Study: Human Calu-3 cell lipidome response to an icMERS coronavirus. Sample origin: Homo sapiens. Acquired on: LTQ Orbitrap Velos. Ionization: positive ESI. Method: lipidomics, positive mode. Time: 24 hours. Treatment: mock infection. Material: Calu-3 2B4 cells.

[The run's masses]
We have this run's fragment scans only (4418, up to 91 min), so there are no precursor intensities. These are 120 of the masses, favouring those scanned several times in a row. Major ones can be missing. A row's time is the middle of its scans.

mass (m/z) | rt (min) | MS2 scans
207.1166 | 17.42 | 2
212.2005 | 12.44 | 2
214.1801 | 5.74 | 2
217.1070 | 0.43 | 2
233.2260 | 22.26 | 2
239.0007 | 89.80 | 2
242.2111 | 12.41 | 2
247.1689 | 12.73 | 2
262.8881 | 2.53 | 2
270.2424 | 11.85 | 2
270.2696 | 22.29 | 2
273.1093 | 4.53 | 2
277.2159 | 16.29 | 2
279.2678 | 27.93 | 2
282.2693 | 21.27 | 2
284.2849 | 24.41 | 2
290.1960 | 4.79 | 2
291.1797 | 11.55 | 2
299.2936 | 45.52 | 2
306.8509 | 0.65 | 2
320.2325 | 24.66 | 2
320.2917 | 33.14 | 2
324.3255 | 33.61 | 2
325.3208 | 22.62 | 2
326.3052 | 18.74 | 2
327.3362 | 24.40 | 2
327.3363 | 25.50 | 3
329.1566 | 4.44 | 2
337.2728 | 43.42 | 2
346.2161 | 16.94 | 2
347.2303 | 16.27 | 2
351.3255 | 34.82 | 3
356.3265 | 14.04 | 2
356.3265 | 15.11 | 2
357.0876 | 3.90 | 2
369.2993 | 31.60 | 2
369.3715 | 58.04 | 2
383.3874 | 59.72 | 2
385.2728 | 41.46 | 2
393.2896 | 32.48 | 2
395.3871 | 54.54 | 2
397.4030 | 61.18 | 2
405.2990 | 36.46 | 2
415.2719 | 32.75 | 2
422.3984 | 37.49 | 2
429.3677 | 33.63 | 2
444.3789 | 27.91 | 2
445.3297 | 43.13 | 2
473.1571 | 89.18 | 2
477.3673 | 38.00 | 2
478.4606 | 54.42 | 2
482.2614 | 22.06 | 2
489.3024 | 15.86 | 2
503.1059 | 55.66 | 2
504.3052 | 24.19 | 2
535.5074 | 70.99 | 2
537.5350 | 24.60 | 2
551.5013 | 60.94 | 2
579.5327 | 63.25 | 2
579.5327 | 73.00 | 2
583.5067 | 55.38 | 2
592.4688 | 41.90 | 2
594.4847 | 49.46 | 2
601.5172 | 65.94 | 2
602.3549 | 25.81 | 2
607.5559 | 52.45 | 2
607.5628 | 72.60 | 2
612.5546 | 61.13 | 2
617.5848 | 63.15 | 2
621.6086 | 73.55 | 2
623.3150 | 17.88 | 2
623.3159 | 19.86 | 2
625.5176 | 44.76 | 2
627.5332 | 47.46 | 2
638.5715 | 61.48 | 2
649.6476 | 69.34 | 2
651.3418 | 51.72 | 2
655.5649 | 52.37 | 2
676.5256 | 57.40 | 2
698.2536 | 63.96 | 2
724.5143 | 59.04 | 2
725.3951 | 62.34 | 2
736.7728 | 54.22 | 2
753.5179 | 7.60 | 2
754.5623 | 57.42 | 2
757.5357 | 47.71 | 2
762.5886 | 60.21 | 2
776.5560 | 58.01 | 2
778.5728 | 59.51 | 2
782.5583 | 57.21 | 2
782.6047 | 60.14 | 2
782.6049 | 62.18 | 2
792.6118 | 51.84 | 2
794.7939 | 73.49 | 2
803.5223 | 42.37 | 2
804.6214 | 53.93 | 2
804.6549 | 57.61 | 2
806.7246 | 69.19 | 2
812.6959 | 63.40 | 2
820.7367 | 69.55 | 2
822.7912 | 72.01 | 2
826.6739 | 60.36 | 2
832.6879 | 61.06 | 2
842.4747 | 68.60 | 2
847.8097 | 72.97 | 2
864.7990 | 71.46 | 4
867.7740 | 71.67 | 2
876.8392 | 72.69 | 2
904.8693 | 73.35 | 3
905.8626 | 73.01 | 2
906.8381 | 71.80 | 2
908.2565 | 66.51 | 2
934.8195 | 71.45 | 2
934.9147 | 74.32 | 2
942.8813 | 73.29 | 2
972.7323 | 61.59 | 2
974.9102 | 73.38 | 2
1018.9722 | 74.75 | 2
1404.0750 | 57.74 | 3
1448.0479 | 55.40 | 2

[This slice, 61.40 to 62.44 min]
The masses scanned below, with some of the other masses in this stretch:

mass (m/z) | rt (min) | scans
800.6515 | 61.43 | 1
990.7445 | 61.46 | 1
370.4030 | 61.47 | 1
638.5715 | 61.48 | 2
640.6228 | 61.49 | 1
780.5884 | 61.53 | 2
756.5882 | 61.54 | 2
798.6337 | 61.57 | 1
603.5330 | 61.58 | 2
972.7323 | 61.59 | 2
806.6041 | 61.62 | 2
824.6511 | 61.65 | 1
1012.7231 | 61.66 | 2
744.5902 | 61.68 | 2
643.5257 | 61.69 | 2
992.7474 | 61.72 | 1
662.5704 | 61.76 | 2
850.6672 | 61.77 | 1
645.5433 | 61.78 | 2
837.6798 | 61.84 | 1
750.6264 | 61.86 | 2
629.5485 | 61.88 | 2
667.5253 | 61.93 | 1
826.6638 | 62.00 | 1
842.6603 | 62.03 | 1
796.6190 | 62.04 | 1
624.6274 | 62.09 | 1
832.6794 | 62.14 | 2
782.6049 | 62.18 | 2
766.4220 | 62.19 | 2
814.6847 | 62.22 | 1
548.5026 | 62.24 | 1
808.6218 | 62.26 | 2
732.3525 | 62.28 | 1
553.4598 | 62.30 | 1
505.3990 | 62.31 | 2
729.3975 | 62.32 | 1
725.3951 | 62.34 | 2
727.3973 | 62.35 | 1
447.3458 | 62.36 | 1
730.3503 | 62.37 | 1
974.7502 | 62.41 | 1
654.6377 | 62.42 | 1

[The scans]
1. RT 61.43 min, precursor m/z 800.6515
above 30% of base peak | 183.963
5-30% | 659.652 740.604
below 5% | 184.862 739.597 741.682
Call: Ion formula probably C46H91NO7P+. A better scan would help confirm this.

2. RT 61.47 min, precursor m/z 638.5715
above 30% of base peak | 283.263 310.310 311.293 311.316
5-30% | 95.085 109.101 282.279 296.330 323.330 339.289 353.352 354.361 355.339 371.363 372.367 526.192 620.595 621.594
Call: Composition C39H76NO5+; not identified further.

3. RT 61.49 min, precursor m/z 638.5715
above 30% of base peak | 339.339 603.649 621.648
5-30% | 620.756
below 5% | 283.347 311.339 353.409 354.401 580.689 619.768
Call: Composition C39H76NO5+; not identified further. A better scan would help confirm this. Some main peaks are unassigned, so the spectrum may be mixed.

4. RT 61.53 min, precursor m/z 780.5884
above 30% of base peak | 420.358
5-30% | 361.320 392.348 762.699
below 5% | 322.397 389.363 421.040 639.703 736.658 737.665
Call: Composition C45H83NO7P+; not identified further. (p = 0.98). Likely class: Glycerophospholipids. A better scan would help confirm this.
Peaks: 389.363 = C23H49O4+ | 420.358 = C23H51NO3P+

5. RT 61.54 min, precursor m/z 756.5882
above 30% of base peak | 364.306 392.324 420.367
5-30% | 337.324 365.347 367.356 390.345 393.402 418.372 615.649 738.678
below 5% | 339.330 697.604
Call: Ion formula probably C43H83NO7P+. A better scan would help confirm this.

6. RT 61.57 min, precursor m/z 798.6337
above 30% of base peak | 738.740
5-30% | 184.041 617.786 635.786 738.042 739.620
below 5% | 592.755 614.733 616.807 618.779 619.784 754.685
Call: Ion formula probably C46H89NO7P+. A better scan would help confirm this. Some main peaks are unassigned, so the spectrum may be mixed.

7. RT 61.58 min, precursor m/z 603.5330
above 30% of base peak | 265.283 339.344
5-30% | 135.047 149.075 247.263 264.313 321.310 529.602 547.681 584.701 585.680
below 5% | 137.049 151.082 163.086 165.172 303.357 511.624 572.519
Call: Ion formula probably C39H71O4+. Some main peaks are unassigned, so the spectrum may be mixed.

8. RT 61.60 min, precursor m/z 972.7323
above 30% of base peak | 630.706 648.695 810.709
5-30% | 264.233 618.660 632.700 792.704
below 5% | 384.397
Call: Composition C54H102NO13+; not identified further. A better scan would help confirm this.

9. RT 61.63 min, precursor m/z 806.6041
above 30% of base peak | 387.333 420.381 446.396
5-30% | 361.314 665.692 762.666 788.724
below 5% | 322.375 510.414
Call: Composition C47H85NO7P+; not identified further. A better scan would help confirm this.

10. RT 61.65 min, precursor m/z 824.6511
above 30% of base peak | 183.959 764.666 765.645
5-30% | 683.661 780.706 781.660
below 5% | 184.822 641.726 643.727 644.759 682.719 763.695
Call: Ion formula probably C48H91NO7P+. A better scan would help confirm this.

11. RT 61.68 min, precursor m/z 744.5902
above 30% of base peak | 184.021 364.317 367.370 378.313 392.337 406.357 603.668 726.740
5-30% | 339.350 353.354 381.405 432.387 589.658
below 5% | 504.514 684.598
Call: Ion formula probably C42H83NO7P+. A better scan would help confirm this.

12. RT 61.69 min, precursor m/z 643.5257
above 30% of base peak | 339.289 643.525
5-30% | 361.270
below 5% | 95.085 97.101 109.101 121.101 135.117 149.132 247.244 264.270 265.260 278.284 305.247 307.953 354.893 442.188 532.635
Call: Ion formula probably C39H72NaO5+.
Peaks: 95.085 = C7H11+ | 97.101 = C7H13+ | 109.101 = C8H13+ | 121.101 = C9H13+ | 135.117 = C10H15+ | 305.247 = C20H33O2+ | 339.289 = C21H39O3+ | 361.270 = C21H38NaO3+ | 643.525 = C39H72NaO5+ (precursor)

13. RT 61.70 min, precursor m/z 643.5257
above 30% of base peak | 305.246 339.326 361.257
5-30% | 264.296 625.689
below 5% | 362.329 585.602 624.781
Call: Composition C39H72NaO5+; not identified further. Another ion of the same compound would help confirm this.

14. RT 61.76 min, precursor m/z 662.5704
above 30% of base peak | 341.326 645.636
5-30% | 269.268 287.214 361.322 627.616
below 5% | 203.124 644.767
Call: Ion formula probably C41H76NO5+. Another ion of the same compound would help confirm this. Some main peaks are unassigned, so the spectrum may be mixed.

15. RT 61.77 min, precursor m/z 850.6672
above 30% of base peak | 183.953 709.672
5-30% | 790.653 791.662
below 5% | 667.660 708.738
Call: Ion formula probably C50H93NO7P+. Some main peaks are unassigned, so the spectrum may be mixed.

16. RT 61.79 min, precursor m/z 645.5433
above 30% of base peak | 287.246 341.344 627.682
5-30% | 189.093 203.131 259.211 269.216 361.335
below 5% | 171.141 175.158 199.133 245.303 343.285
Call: Ion formula probably C41H73O5+. A better scan would help confirm this. Some main peaks are unassigned, so the spectrum may be mixed.

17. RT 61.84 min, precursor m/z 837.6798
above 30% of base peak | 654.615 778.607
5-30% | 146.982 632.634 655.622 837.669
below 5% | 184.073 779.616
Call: Probably SM 42:1;O2, C47H95N2O6P, as [M+Na]+. (p = 0.82).
Peaks: 146.982 = C2H5NaO4P+ | 632.634 = C42H82NO2+ | 654.615 = C42H81NNaO2+ | 778.607 = C44H86NNaO6P+ (loss of C3H9N)

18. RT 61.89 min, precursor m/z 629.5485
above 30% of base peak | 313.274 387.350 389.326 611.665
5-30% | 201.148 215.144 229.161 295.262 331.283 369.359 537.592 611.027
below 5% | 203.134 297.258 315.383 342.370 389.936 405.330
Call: Composition C41H73O4+; not identified further. A better scan would help confirm this.

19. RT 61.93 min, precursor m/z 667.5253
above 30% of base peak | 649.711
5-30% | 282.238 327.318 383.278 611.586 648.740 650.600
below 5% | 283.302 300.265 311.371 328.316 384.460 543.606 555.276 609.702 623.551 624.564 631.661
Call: Composition C41H72NaO5+; not identified further. A better scan would help confirm this.

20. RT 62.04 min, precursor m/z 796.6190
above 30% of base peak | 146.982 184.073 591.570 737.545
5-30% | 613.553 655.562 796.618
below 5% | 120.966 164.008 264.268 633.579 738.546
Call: Ion formula probably C44H88NNaO7P+. (p = 0.80). Likely class: Glycerophospholipids.
Peaks: 146.982 = C2H5NaO4P+ | 164.008 = C2H8NNaO4P+ | 737.545 = C41H79NaO7P+ (loss of C3H9N) | 796.618 = C44H88NNaO7P+ (precursor)

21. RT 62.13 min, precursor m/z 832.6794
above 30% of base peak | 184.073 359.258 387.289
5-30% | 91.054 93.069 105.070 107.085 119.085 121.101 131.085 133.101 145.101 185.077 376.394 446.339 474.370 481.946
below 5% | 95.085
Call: PC 39:0, C47H94NO8P, [M+H]+; phosphatidylcholine by its class-specific fragments. Sum composition; the individual chains are not resolved.
Peaks: 91.054 = C7H7+ | 93.069 = C7H9+ | 95.085 = C7H11+ | 105.070 = C8H9+ | 107.085 = C8H11+ | 119.085 = C9H11+ | 121.101 = C9H13+ | 131.085 = C10H11+ | 133.101 = C10H13+ | 145.101 = C11H13+ | 184.073 = C5H15NO4P+ | 359.258 = C23H35O3+ | 376.394 = C26H50N+ | 387.289 = C25H39O3+ | 446.339 = C24H49NO4P+ | 474.370 = C26H53NO4P+

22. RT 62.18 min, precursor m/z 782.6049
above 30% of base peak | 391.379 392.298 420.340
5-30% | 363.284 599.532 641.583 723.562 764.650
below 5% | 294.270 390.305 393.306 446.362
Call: Ion formula probably C45H85NO7P+.

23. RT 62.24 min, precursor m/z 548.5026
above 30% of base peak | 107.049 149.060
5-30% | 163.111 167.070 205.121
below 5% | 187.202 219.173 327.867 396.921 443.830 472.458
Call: Likely Irganox 1076, CCCCCCCCCCCCCCCCCCOC(=O)CCc1cc(C(C)(C)C)c(O)c(C(C)(C)C)c1 or a close isomer (C35H62O3, [M+NH4]+). (p = 0.81).
Peaks: 107.049 = C7H7O+ | 149.060 = C9H9O2+ | 163.111 = C11H15O+ | 167.070 = C9H11O3+ | 205.121 = C13H17O2+

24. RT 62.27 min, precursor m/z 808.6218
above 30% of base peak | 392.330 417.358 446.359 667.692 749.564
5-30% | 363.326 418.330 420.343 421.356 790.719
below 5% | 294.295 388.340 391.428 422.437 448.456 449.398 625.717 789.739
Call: Composition C47H87NO7P+; not identified further. A better scan would help confirm this.

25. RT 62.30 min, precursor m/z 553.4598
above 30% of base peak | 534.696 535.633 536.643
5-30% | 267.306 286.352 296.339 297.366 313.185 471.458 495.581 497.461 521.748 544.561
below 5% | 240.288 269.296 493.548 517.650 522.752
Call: Elutes with scan 23, and the two masses fit one molecule, C35H62O3, as [M+NH4]+ there and [M+Na]+ here. The ion is then C35H62NaO3+.

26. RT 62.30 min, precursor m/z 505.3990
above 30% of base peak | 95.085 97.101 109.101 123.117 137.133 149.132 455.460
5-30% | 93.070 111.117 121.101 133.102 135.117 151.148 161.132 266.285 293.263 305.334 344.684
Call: Ion formula probably C30H53N2O4+. A better scan would help confirm this. (p = 0.80).
Peaks: 93.070 = C7H9+ | 95.085 = C7H11+ | 97.101 = C7H13+ | 109.101 = C8H13+ | 111.117 = C8H15+ | 121.101 = C9H13+ | 123.117 = C9H15+ | 133.102 = C10H13+ | 135.117 = C10H15+ | 137.133 = C10H17+ | 149.132 = C11H17+ | 151.148 = C11H19+ | 161.132 = C12H17+ | 266.285 = C18H36N+

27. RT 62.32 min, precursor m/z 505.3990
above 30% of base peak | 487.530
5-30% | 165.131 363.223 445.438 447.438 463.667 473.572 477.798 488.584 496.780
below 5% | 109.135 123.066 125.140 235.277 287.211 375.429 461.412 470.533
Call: Ion formula probably C30H53N2O4+. A better scan would help confirm this. Some main peaks are unassigned, so the spectrum may be mixed.

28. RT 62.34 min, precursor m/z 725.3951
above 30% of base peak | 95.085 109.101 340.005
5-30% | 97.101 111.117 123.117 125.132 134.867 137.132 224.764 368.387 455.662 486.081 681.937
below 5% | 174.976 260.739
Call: Fragments with one fitting formula: 137.132 C10H17+, 125.132 C9H17+, 123.117 C9H15+, 111.117 C8H15+, 109.101 C8H13+, 97.101 C7H13+, 95.085 C7H11+.

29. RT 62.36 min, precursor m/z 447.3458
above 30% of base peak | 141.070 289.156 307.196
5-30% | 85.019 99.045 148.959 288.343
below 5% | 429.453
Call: Ion formula probably C28H47O4+. Some main peaks are unassigned, so the spectrum may be mixed.

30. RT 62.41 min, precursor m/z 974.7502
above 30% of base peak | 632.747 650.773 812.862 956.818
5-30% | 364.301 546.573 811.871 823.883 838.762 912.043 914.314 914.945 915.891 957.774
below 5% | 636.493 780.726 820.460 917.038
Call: Ion formula probably C54H104NO13+. A better scan would help confirm this.

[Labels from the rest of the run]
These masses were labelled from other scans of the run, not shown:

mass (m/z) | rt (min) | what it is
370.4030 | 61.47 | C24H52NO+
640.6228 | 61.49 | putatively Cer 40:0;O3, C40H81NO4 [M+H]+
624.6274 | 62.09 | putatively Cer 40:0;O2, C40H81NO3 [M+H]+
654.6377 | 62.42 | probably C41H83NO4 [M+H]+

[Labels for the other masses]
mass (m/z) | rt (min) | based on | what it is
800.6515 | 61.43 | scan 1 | tentatively C46H91NO7P+
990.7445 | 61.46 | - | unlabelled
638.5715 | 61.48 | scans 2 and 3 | probably C39H76NO5+
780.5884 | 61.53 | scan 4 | probably C45H83NO7P+
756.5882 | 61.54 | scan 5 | tentatively C43H83NO7P+
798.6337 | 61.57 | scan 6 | tentatively C46H89NO7P+ (the spectrum may be mixed)
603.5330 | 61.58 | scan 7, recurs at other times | tentatively C39H71O4+ (the spectrum may be mixed) (perhaps background, or a peak's tail)
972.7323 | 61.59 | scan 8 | probably C54H102NO13+
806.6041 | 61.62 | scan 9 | probably C47H85NO7P+
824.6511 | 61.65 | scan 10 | tentatively C48H91NO7P+
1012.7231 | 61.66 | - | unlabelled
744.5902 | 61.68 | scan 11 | tentatively C42H83NO7P+
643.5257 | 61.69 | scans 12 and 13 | tentatively C39H72NaO5+
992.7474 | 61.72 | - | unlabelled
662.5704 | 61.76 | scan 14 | tentatively C41H76NO5+ (the spectrum may be mixed)
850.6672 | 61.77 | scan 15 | tentatively C50H93NO7P+ (the spectrum may be mixed)
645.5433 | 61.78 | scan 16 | tentatively C41H73O5+ (the spectrum may be mixed)
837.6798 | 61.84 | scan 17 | likely SM 42:1;O2, C47H95N2O6P [M+Na]+
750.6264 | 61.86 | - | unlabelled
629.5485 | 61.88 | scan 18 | probably C41H73O4+
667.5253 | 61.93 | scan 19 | probably C41H72NaO5+
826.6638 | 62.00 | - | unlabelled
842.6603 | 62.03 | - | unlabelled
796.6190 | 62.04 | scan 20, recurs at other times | tentatively C44H88NNaO7P+ (perhaps background, or a peak's tail)
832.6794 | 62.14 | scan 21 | PC 39:0, C47H94NO8P [M+H]+
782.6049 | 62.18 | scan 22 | tentatively C45H85NO7P+
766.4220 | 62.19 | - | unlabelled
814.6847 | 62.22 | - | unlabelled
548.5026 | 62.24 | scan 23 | likely Irganox 1076 or an isomer, C35H62O3 [M+NH4]+, usually a lab contaminant
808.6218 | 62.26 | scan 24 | probably C47H87NO7P+
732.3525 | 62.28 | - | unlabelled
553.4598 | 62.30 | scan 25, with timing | probably [M+Na]+ of the molecule that gives 548.5026 (likely Irganox 1076 or an isomer), usually a lab contaminant
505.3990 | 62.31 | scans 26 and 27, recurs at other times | tentatively C30H53N2O4+ (perhaps background, or a peak's tail)
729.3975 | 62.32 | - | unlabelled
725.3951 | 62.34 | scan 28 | unlabelled
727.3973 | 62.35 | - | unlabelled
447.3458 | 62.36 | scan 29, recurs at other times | tentatively C28H47O4+ (the spectrum may be mixed) (perhaps background, or a peak's tail)
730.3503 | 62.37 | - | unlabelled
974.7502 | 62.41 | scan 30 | tentatively C54H104NO13+

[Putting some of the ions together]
- At 62.24 min, 2 masses probably come from one molecule, likely Irganox 1076 or an isomer (C35H62O3), usually a lab contaminant: 548.5026 [M+NH4]+ and 553.4598 [M+Na]+.